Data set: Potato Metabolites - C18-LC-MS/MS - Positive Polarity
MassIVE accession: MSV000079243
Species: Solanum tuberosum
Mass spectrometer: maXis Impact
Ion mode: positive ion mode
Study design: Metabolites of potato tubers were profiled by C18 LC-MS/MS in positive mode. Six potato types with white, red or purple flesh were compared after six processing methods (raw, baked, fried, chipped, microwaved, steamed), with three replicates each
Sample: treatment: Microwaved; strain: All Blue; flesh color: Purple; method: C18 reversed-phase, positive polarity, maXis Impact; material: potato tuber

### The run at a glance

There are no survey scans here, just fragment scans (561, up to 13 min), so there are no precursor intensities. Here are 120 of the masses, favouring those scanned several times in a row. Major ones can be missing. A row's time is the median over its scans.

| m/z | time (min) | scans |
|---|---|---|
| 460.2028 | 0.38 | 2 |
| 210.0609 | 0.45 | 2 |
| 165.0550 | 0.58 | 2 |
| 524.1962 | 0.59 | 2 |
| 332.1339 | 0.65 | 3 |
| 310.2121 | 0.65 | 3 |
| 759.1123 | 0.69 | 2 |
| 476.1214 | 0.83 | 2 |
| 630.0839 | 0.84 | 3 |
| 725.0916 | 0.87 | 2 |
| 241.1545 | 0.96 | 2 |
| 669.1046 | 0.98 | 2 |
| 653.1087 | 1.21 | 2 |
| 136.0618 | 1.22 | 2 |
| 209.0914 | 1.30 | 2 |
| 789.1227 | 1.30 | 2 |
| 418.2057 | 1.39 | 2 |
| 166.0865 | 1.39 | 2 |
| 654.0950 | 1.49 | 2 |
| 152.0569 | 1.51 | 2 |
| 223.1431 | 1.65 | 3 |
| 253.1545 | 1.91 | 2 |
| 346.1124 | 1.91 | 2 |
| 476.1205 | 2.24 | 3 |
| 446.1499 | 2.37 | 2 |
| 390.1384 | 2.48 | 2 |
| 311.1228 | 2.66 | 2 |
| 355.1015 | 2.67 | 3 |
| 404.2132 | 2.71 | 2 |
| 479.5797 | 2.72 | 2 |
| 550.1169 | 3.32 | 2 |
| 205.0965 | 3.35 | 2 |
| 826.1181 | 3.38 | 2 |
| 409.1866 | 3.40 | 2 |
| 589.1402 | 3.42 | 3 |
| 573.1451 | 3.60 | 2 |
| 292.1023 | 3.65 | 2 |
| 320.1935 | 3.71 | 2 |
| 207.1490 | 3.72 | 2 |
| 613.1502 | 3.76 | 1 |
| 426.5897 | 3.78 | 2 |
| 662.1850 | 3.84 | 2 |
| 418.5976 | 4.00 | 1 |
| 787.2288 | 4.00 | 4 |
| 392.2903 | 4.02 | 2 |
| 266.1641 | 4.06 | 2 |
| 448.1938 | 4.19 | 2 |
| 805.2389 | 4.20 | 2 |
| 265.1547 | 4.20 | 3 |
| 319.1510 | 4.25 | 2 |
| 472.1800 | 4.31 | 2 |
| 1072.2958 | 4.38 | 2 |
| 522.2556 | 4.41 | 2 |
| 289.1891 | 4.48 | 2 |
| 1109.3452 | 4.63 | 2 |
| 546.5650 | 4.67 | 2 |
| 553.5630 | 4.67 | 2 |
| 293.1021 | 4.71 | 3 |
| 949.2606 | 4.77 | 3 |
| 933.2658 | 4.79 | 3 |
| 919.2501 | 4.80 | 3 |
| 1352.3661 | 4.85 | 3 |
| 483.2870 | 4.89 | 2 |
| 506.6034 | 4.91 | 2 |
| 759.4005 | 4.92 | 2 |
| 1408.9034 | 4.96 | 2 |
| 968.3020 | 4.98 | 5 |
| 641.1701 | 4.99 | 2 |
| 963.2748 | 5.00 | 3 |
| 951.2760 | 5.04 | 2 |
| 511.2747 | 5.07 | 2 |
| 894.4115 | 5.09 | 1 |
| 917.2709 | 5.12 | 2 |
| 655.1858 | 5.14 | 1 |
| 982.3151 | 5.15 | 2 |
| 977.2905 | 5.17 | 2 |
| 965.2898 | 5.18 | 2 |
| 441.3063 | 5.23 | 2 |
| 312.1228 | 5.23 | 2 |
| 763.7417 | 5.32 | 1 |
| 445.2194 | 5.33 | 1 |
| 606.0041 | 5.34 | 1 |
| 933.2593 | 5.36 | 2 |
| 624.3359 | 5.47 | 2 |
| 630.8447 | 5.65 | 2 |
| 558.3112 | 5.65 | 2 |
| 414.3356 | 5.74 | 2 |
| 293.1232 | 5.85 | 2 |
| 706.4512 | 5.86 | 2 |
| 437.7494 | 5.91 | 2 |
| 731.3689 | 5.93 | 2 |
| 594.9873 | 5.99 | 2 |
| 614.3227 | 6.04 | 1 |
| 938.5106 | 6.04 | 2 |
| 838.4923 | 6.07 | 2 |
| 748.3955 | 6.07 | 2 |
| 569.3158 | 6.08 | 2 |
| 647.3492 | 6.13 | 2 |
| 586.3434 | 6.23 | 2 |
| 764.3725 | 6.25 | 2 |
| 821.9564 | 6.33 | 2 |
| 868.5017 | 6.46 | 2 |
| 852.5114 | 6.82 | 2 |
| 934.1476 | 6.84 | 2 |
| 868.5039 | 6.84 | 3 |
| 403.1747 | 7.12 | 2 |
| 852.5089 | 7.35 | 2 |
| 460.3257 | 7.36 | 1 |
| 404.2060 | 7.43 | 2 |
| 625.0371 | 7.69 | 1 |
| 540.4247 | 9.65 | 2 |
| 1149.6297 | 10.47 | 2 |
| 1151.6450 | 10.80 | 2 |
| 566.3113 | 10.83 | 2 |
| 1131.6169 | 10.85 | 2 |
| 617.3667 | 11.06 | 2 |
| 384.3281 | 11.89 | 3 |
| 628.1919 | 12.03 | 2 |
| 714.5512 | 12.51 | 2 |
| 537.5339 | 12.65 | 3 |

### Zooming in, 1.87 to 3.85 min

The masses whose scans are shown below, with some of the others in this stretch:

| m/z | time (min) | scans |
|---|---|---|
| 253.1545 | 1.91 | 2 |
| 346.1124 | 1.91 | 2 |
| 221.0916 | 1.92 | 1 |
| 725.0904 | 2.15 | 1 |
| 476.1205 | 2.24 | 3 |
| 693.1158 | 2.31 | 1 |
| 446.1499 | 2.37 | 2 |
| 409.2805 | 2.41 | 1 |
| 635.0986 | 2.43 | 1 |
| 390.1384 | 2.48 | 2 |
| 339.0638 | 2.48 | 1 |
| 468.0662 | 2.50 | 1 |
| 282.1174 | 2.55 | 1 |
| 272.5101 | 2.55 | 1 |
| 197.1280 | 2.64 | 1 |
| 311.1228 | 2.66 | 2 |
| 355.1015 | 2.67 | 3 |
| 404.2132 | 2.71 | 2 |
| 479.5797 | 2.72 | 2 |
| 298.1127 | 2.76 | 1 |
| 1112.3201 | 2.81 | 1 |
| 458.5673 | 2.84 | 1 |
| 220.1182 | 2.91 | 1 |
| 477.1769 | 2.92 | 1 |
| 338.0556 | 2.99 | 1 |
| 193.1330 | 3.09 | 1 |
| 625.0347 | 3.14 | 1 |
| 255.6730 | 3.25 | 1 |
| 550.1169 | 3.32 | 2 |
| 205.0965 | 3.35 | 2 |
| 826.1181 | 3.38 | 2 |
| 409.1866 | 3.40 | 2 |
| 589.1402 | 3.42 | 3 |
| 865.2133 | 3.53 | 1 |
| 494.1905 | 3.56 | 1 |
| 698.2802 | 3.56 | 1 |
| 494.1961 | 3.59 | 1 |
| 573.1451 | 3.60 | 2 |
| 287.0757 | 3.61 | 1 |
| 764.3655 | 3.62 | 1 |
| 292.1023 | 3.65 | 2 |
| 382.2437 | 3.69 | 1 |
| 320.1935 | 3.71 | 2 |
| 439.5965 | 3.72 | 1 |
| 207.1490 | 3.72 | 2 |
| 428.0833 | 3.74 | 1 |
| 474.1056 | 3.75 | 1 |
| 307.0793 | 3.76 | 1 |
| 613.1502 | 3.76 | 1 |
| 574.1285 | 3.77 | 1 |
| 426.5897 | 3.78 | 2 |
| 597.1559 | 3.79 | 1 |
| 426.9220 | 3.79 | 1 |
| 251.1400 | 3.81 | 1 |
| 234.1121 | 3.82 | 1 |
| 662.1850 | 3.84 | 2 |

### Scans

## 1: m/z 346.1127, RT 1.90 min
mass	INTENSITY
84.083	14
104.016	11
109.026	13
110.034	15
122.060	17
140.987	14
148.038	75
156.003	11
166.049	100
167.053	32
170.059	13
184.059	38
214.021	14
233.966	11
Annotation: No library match. Formula: undetermined. Neutral losses: C6H10O5 to 184.059, C6H12O6 to 166.049.

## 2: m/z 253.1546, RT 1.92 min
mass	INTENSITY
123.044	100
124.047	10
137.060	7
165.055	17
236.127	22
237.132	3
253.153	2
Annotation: [M+H]+ of C13H20N2O3, probably N-(4-aminobutyl)-3-(3,4-dihydroxyphenyl)propanimidic acid, NCCCCNC(=O)CCc1ccc(O)c(O)c1. Likely class: Phenols.
Candidates for C13H20N2O3 [M+H]+, with the chance of each: 0.73 N-(4-aminobutyl)-3-(3,4-dihydroxyphenyl)propanimidic acid, NCCCCNC(=O)CCc1ccc(O)c(O)c1 | 0.27 not listed
Assigned peaks: 123.044 C7H7O2+ from *Cc1ccc(O)c(O)c1 | 137.060 C8H9O2+ from *CCc1ccc(O)c(O)c1 | 165.055 C9H9O3+ from *C(=O)CCc1ccc(O)c(O)c1 | 236.127 C13H18NO3+ loss of NH3 | 253.153 precursor

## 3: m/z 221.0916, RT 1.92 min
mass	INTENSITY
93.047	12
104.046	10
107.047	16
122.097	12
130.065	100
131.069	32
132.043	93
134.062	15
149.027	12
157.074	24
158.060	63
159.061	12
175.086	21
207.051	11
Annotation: Tentatively Oxindolylalanine, NC(CC1C(=O)Nc2ccccc21)C(=O)O (C11H12N2O3, [M+H]+).
Candidates for C11H12N2O3 [M+H]+, with the chance of each: 0.65 Oxindolylalanine, NC(CC1C(=O)Nc2ccccc21)C(=O)O | 0.05 2-amino-3-(3-hydroxyindol-3-yl)propanoic acid, NC(CC1(O)C=Nc2ccccc21)C(=O)O | 0.30 not listed
Assigned peaks: 122.097 C8H12N+ loss of C3HNO3 | 130.065 C9H8N+ loss of C2H5NO3 | 132.043 C8H6NO+ loss of C3H7NO2 | 158.060 C10H8NO+ loss of CH5NO2 | 175.086 C10H11N2O+ loss of CH2O2

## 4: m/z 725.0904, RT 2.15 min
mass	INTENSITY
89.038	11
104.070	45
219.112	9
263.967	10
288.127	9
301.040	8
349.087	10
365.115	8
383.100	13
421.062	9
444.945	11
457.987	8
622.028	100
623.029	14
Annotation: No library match. Formula: undetermined. Low-mass fragments fit 104.070 C4H10NO2+, 89.038 C7H5+.

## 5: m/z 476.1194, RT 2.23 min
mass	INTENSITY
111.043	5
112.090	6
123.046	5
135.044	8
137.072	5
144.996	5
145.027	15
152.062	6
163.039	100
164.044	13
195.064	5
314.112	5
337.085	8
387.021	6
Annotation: Ion formula probably C19H26NO11S+. A better scan would help confirm this.
Assigned peaks: 111.043 C6H7O2+ | 135.044 C8H7O2+ | 144.996 C5H5O3S+ | 145.027 C9H5O2+ | 163.039 C9H7O3+ | 195.064 C10H11O4+

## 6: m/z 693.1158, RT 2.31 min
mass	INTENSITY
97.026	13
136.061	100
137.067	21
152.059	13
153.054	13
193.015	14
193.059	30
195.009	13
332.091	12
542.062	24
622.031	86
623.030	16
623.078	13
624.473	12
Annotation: Ion formula probably C20H27N10O14P2+. Likely class: Purine nucleotides.
Candidates for C20H26N10O14P2 [M+H]+, with the chance of each: 0.14 Nc1nc2c(ncn2C2OC(COP(=O)(O)OC3C(COP(=O)(O)O)OC(n4cnc5c(N)ncnc54)C3O)C(O)C2O)c(=O)[nH]1 | 0.10 Guanosine diphosphate adenosine, Nc1nc(=O)c2ncn(C3OC(COP(=O)(O)OC4C(CO)OC(n5cnc6c(N)ncnc65)C4OP(=O)(O)O)C(O)C3O)c2[nH]1 | 0.06 Nc1ncnc2c1ncn2C1OC(COP(=O)(O)OP(=O)(O)OCC2OC(Nc3nc4nc[nH]c4c(=O)[nH]3)C(O)C2O)C(O)C1O | 0.04 Nc1nc2c(ncn2C2OC(CO)C(O)C2OP(=O)(O)OCC2OC(n3cnc4c(N)ncnc43)C(O)C2OP(=O)(O)O)c(=O)[nH]1 | 0.03 Nc1nc2c(ncn2C2OC(COP(=O)(OCC3OC(n4cnc5c(N)ncnc54)C(O)C3O)OP(=O)(O)O)C(O)C2O)c(=O)[nH]1 | 0.63 not listed
Assigned peaks: 622.031 C15H16N10O14P2+• | 623.078 C16H21N10O13P2+ loss of C4H6O

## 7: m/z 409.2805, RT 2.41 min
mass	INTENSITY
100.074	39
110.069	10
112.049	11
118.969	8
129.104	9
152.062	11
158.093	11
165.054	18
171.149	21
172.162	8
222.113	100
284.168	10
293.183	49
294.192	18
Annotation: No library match. Tentative formulas, best first: C21H37N4O4+, score 0.09. Low-mass fragments fit 112.049 C4H6N3O+.

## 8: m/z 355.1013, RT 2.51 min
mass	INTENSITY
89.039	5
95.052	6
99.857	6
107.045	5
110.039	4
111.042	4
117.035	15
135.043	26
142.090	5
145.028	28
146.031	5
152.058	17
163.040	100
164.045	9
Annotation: Ion C16H19O9+, likely [M+H]+ of C16H18O9; structure open.
Assigned peaks: 89.039 C7H5+ | 117.035 C8H5O+ | 135.043 C8H7O2+ | 145.028 C9H5O2+ | 163.040 C9H7O3+

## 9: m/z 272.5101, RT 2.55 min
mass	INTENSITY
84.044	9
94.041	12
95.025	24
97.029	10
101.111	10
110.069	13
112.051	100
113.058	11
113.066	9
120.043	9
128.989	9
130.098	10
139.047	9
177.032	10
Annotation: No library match. Formula: undetermined.

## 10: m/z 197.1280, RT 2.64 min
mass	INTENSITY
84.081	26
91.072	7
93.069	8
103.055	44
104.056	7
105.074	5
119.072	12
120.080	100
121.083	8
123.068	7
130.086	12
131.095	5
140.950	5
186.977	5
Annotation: [M+NH4]+ of C10H13NO2; a weak lead is Methyl l-phenylalaninate, COC(=O)C(N)Cc1ccccc1 or something close to it.
Candidates for C10H13NO2 [M+NH4]+, with the chance of each: 0.41 Methyl l-phenylalaninate, COC(=O)C(N)Cc1ccccc1 | 0.04 N-(2-hydroxy-2-phenylethyl)acetamide, CC(=O)NCC(O)c1ccccc1 | 0.55 not listed
Assigned peaks: 84.081 C5H10N+ | 93.069 C7H9+ | 103.055 C8H7+ | 119.072 C8H9N+• | 120.080 C8H10N+ loss of C2H7NO2 | 130.086 C6H12NO2+ loss of C4H5N

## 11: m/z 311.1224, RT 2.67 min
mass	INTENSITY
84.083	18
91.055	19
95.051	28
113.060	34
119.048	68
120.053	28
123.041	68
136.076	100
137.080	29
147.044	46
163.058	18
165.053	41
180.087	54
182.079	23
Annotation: [M+H]+ of C14H18N2O6; probably Glutamyltyrosine, NC(CCC(=O)NC(Cc1ccc(O)cc1)C(=O)O)C(=O)O or a near isomer. Likely class: Carboxylic acids and derivatives.
Candidates for C14H18N2O6 [M+H]+, with the chance of each: 0.45 Glutamyltyrosine, NC(CCC(=O)NC(Cc1ccc(O)cc1)C(=O)O)C(=O)O | 0.07 alpha-Glutamyl-Tyrosine, NC(CCC(=O)O)C(=O)NC(Cc1ccc(O)cc1)C(=O)O | 0.04 tyrosylglutamic acid, NC(Cc1ccc(O)cc1)C(=O)NC(CCC(=O)O)C(=O)O | 0.44 not listed
Assigned peaks: 91.055 C7H7+ | 113.060 C6H9O2+ | 136.076 C8H10NO+ | 147.044 C9H7O2+ | 180.087 C6H14NO5+

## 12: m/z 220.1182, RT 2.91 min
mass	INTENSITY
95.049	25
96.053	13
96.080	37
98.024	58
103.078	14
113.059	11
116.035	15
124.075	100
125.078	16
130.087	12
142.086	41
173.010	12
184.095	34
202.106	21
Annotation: [M+H]+ of C9H17NO5, probably pantothenic acid, CC(C)(CO)C(O)C(=O)NCCC(=O)O. Likely class: Organooxygen compounds.
Candidates for C9H17NO5 [M+H]+, with the chance of each: 0.88 pantothenic acid, CC(C)(CO)C(O)C(=O)NCCC(=O)O | 0.12 not listed
Assigned peaks: 95.049 C6H7O+ | 96.080 C6H10N+ | 98.024 C4H4NO2+ | 113.059 C6H9O2+ | 116.035 C4H6NO3+ from *C(=O)NCCC(=O)O | 124.075 C7H10NO+ | 130.087 C6H12NO2+ loss of C3H6O3 | 142.086 C7H12NO2+ loss of C2H6O3 | 202.106 C9H16NO4+ loss of H2O

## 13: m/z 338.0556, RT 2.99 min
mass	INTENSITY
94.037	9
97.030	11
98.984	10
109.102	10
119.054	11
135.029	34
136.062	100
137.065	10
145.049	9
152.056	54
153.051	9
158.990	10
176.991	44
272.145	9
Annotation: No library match. Formula: undetermined. Low-mass fragments fit 109.102 C8H13+.

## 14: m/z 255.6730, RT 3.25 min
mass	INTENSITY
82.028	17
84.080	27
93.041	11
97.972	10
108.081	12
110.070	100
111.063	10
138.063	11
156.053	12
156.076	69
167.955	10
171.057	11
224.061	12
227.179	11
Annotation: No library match. Formula: undetermined.

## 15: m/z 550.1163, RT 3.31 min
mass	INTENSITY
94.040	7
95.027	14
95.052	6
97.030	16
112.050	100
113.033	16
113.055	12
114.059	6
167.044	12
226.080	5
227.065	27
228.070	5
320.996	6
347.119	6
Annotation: Ion formula probably C18H25N5O13P+.
Candidates for C18H24N5O13P [M+H]+, with the chance of each: 0.32 Nc1ccn(C2OC(CO)C(OP(=O)(O)OCC3OC(n4ccc(=O)[nH]c4=O)C(O)C3O)C2O)c(=O)n1 | 0.06 Nc1ccn(C2OC(COP(=O)(O)OC3C(CO)OC(n4ccc(=O)[nH]c4=O)C3O)C(O)C2O)c(=O)n1 | 0.06 Nc1ccn(C2OC(COP(=O)(O)OC3C(O)C(CO)OC3n3ccc(=O)[nH]c3=O)C(O)C2O)c(=O)n1 | 0.04 Nc1ccn(C2OC(CO)C(C(OP(=O)(O)O)C3OC(n4ccc(=O)[nH]c4=O)C(O)C3O)C2O)c(=O)n1 | 0.04 Nc1ccn(C2OC(CO)C(OP(=O)(O)C(O)C3OC(n4ccc(=O)[nH]c4=O)C(O)C3O)C2O)c(=O)n1 | 0.48 not listed
Assigned peaks: 112.050 C4H6N3O+ | 167.044 C7H7N2O3+ | 227.065 C9H11N2O5+

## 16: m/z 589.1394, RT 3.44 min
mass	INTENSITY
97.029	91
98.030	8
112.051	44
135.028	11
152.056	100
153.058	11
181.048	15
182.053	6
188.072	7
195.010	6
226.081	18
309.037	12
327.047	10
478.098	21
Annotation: [M+H]+ of C19H25N8O12P; a weak lead is Nc1ccn(C2OC(COP(=O)(O)OC3C(CO)OC(n4cnc5c(=O)[nH]c(N)nc54)C3O)C(O)C2O)c(=O)n1 or something close to it.
Candidates for C19H25N8O12P [M+H]+, with the chance of each: 0.14 Nc1ccn(C2OC(COP(=O)(O)OC3C(CO)OC(n4cnc5c(=O)[nH]c(N)nc54)C3O)C(O)C2O)c(=O)n1 | 0.12 N=c1ccn(C2OC(CO)C(O)C2OP(=O)(O)OCC2OC(n3cnc4c(O)nc(=N)[nH]c43)C(O)C2O)c(O)n1 | 0.06 Nc1ccn(C2OC(CO)C(OP(=O)(O)OCC3OC(n4cnc5c(=O)[nH]c(N)nc54)C(O)C3O)C2O)c(=O)n1 | 0.68 not listed
Assigned peaks: 97.029 C5H5O2+ | 135.028 C4H7O5+

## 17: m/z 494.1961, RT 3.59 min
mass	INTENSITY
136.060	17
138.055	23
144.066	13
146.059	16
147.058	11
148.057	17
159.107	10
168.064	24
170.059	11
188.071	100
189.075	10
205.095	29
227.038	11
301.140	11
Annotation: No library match. Formula: undetermined. Low-mass fragments fit 144.066 C6H10NO3+.

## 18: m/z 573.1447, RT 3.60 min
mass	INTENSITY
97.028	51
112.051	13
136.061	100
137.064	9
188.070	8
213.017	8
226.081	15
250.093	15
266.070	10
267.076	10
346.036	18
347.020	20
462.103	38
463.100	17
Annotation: Ion C19H26N8O11P+, likely [M+H]+ of C19H25N8O11P; structure open.
Candidates for C19H25N8O11P [M+H]+, with the chance of each: 0.09 Nc1ccn(C2OC(COP(=O)(O)OC3C(CO)OC(n4cnc5c(N)ncnc54)C3O)C(O)C2O)c(=O)n1 | 0.08 Nc1ccn(C2OC(COP(=O)(O)OC3C(O)C(CO)OC3n3cnc4c(N)ncnc43)C(O)C2O)c(=O)n1 | 0.07 Nc1ccn(C2OC(CO)C(O)C2OP(=O)(O)OCC2OC(n3cnc4c(N)ncnc43)C(O)C2O)c(=O)n1 | 0.06 CpA, Nc1ccn(C2OC(CO)C(OP(=O)(O)OCC3OC(n4cnc5c(N)ncnc54)C(O)C3O)C2O)c(=O)n1 | 0.03 Nc1ccn(C2OC(COP(=O)(O)OCC3OC(n4cnc5c(N)ncnc54)C(O)C3O)C(O)C2O)c(=O)n1 | 0.67 not listed
Assigned peaks: 97.028 C5H5O2+ | 112.051 C4H6N3O+

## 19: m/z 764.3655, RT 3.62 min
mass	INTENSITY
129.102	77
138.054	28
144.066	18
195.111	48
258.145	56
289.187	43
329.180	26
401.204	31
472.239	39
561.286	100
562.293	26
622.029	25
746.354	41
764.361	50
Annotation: [M+H]+ of C31H53N7O15; a weak lead is CC(=O)NC1C(O)OC(CO)C(O)C1OC(C)C(=O)NC(C)C(=O)NC(CCC(=O)NC(CCCCN)C(=O)NC(C)C(=O)NC(C)C(=O)O)C(=O)O or something close to it. Likely class: Polypeptides.
Candidates for C31H53N7O15 [M+H]+, with the chance of each: 0.42 CC(=O)NC1C(O)OC(CO)C(O)C1OC(C)C(=O)NC(C)C(=O)NC(CCC(=O)NC(CCCCN)C(=O)NC(C)C(=O)NC(C)C(=O)O)C(=O)O | 0.58 not listed
Assigned peaks: 138.054 C7H8NO2+ | 144.066 C6H10NO3+ | 289.187 C12H25N4O4+ | 746.354 C31H52N7O14+ loss of H2O | 764.361 precursor

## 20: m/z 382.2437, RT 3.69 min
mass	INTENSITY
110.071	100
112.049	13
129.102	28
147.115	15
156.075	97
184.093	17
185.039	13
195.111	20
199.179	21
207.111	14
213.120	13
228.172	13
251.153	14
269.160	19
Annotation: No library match. Formula: undetermined.

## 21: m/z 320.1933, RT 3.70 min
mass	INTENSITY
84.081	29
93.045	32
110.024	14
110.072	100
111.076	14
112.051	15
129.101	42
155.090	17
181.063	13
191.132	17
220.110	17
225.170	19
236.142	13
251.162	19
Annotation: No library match. Formula: undetermined. Low-mass fragments fit 110.024 C5H4NO2+, 84.081 C5H10N+. Often a marker: 84.081 (lysine or pipecolate immonium); isomers are possible.

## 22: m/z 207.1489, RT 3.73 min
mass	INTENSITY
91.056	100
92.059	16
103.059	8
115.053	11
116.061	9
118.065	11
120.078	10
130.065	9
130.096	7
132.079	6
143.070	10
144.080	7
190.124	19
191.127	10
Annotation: Ion formula probably C12H19N2O+. This spectrum alone may not be enough to confirm it.

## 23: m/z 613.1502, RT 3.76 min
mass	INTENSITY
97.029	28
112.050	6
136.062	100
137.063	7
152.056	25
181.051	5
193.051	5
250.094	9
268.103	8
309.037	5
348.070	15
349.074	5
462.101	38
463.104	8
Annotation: Ion C20H26N10O11P+, likely [M+H]+ of C20H25N10O11P; structure open. Likely class: Purine nucleotides.
Candidates for C20H25N10O11P [M+H]+, with the chance of each: 0.24 Nc1nc2c(ncn2C2OC(CO)C(O)C2OP(=O)(O)OCC2OC(n3cnc4c(N)ncnc43)C(O)C2O)c(=O)[nH]1 | 0.17 Nc1nc2c(ncn2C2OC(COP(=O)(O)OC3C(CO)OC(n4cnc5c(N)ncnc54)C3O)C(O)C2O)c(=O)[nH]1 | 0.07 Nc1nc2c(ncn2C2OC(CO)C(OP(=O)(O)OCC3OC(n4cnc5c(N)ncnc54)C(O)C3O)C2O)c(=O)[nH]1 | 0.03 Nc1nc2c(ncn2C2OC(COP(=O)(O)OCC3OC(n4cnc5c(N)ncnc54)C(O)C3O)C(O)C2O)c(=O)[nH]1 | 0.49 not listed
Assigned peaks: 97.029 C5H5O2+ | 112.050 C4H6N3O+ | 136.062 C5H6N5+

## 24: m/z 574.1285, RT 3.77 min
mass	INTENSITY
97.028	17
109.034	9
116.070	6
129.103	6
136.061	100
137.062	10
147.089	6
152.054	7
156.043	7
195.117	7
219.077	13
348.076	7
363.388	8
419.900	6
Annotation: Ion C19H25N7O12P+, likely [M+H]+ of C19H24N7O12P; structure open.
Candidates for C19H24N7O12P [M+H]+, with the chance of each: 0.20 Uridylyladenosine, Nc1ncnc2c1ncn2C1OC(COP(=O)(O)OC2C(CO)OC(n3ccc(=O)[nH]c3=O)C2O)C(O)C1O | 0.18 Nc1ncnc2c1ncn2C1OC(CO)C(OP(=O)(O)OCC2OC(n3ccc(=O)[nH]c3=O)C(O)C2O)C1O | 0.07 Nc1ncnc2c1ncn2C1OC(COP(=O)(O)OC2C(O)C(CO)OC2n2ccc(O)nc2=O)C(O)C1O | 0.06 Nc1ncnc2c1ncn2C1OC(CC2(n3ccc(=O)[nH]c3=O)OC(COP(=O)(O)O)C(O)C2O)C(O)C1O | 0.04 Nc1ncnc2c1ncn2C1OC(CC(OP(=O)(O)O)C2OC(n3ccc(=O)[nH]c3=O)C(O)C2O)C(O)C1O | 0.45 not listed
Assigned peaks: 97.028 C5H5O2+ | 116.070 C5H10NO2+ | 152.054 C4H10NO5+

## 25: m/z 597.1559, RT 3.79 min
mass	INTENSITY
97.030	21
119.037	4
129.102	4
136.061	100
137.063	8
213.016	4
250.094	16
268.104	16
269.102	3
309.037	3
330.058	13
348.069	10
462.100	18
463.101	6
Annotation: [M+H]+ of C20H25N10O10P; a weak lead is Nc1ncnc2c1ncn2C1OC(COP(=O)(O)OC2C(CO)OC(n3cnc4c(N)ncnc43)C2O)C(O)C1O or something close to it. Likely class: Purine nucleotides.
Candidates for C20H25N10O10P [M+H]+, with the chance of each: 0.32 Nc1ncnc2c1ncn2C1OC(COP(=O)(O)OC2C(CO)OC(n3cnc4c(N)ncnc43)C2O)C(O)C1O | 0.10 Nc1ncnc2c1ncn2C1OC(COP(=O)(O)OC2C(O)C(CO)OC2n2cnc3c(N)ncnc32)C(O)C1O | 0.04 Nc1ncnc2c1ncn2C1OC(COP(=O)(O)OCC2OC(n3cnc4c(N)ncnc43)C(O)C2O)C(O)C1O | 0.04 COC1OC(n2cnc3c(N)ncnc32)C(O)C1OP(=O)(O)OCC1OC(n2cnc3c(N)ncnc32)C(O)C1O | 0.50 not listed

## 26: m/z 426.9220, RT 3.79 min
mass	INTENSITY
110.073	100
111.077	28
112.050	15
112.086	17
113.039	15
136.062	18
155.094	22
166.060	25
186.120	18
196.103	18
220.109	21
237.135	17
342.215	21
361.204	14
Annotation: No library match. Formula: undetermined. Low-mass fragments fit 113.039 C9H5+.

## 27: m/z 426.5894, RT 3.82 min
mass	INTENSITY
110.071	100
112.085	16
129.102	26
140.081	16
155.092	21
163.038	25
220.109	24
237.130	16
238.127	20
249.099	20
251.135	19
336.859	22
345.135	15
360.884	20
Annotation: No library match. Formula: undetermined.

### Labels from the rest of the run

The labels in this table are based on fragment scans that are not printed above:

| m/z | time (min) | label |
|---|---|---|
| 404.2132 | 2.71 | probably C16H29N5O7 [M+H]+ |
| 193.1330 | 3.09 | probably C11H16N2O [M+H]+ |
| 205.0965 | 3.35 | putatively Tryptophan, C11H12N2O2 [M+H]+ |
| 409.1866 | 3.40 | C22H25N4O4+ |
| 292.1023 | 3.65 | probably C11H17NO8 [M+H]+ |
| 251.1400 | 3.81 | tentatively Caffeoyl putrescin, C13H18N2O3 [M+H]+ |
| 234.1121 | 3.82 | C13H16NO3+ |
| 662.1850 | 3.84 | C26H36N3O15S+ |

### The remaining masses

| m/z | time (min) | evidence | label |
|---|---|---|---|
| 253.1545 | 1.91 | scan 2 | likely N-(4-aminobutyl)-3-(3,4-dihydroxyphenyl)propanimidic acid, C13H20N2O3 [M+H]+ |
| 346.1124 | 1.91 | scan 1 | unknown |
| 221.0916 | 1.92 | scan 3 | tentatively Oxindolylalanine, C11H12N2O3 [M+H]+ |
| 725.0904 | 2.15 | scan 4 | unknown |
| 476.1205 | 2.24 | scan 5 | tentatively C19H26NO11S+ |
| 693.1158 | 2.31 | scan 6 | tentatively C20H27N10O14P2+ |
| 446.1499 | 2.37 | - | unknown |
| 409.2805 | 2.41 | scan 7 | unknown |
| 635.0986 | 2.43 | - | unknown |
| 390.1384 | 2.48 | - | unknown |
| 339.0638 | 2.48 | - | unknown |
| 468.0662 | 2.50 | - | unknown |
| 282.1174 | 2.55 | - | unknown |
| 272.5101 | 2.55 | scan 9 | unknown |
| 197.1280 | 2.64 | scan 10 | tentatively Methyl l-phenylalaninate or an isomer, C10H13NO2 [M+NH4]+ |
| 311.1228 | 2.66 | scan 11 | likely Glutamyltyrosine or an isomer, C14H18N2O6 [M+H]+ |
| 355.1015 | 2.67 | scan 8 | probably C16H18O9 [M+H]+ |
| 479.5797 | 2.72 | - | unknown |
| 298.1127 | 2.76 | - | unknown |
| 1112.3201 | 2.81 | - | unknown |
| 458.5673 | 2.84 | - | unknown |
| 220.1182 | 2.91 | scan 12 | likely pantothenic acid, C9H17NO5 [M+H]+ |
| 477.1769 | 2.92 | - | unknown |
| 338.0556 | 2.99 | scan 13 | unknown |
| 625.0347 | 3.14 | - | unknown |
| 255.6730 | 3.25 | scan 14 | unknown |
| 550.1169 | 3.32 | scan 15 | tentatively C18H25N5O13P+ |
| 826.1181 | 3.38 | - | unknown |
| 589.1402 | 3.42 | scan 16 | tentatively Nc1ccn(C2OC(COP(=O)(O)OC3C(CO)OC(n4cnc5c(=O)[nH]c(N)nc54)C3O)C(O)C2O)c(=O)n1 or an isomer, C19H25N8O12P [M+H]+ |
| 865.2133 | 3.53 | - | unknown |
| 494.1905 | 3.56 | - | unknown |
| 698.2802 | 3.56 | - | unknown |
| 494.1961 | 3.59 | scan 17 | unknown |
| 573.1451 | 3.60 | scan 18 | probably C19H25N8O11P [M+H]+ |
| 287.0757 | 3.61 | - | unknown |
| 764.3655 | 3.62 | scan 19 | tentatively CC(=O)NC1C(O)OC(CO)C(O)C1OC(C)C(=O)NC(C)C(=O)NC(CCC(=O)NC(CCCCN)C(=O)NC(C)C(=O)NC(C)C(=O)O)C(=O)O or an isomer, C31H53N7O15 [M+H]+ |
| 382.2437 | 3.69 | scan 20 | unknown |
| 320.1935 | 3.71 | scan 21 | unknown |
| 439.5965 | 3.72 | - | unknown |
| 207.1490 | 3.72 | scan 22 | tentatively C12H19N2O+ |
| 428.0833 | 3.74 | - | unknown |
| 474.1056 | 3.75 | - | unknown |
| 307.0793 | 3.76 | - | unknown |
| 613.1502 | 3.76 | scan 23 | probably C20H25N10O11P [M+H]+ |
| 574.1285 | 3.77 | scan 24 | probably C19H24N7O12P [M+H]+ |
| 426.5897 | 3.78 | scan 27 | unknown |
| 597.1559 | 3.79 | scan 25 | tentatively Nc1ncnc2c1ncn2C1OC(COP(=O)(O)OC2C(CO)OC(n3cnc4c(N)ncnc43)C2O)C(O)C1O or an isomer, C20H25N10O10P [M+H]+ |
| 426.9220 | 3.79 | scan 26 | unknown |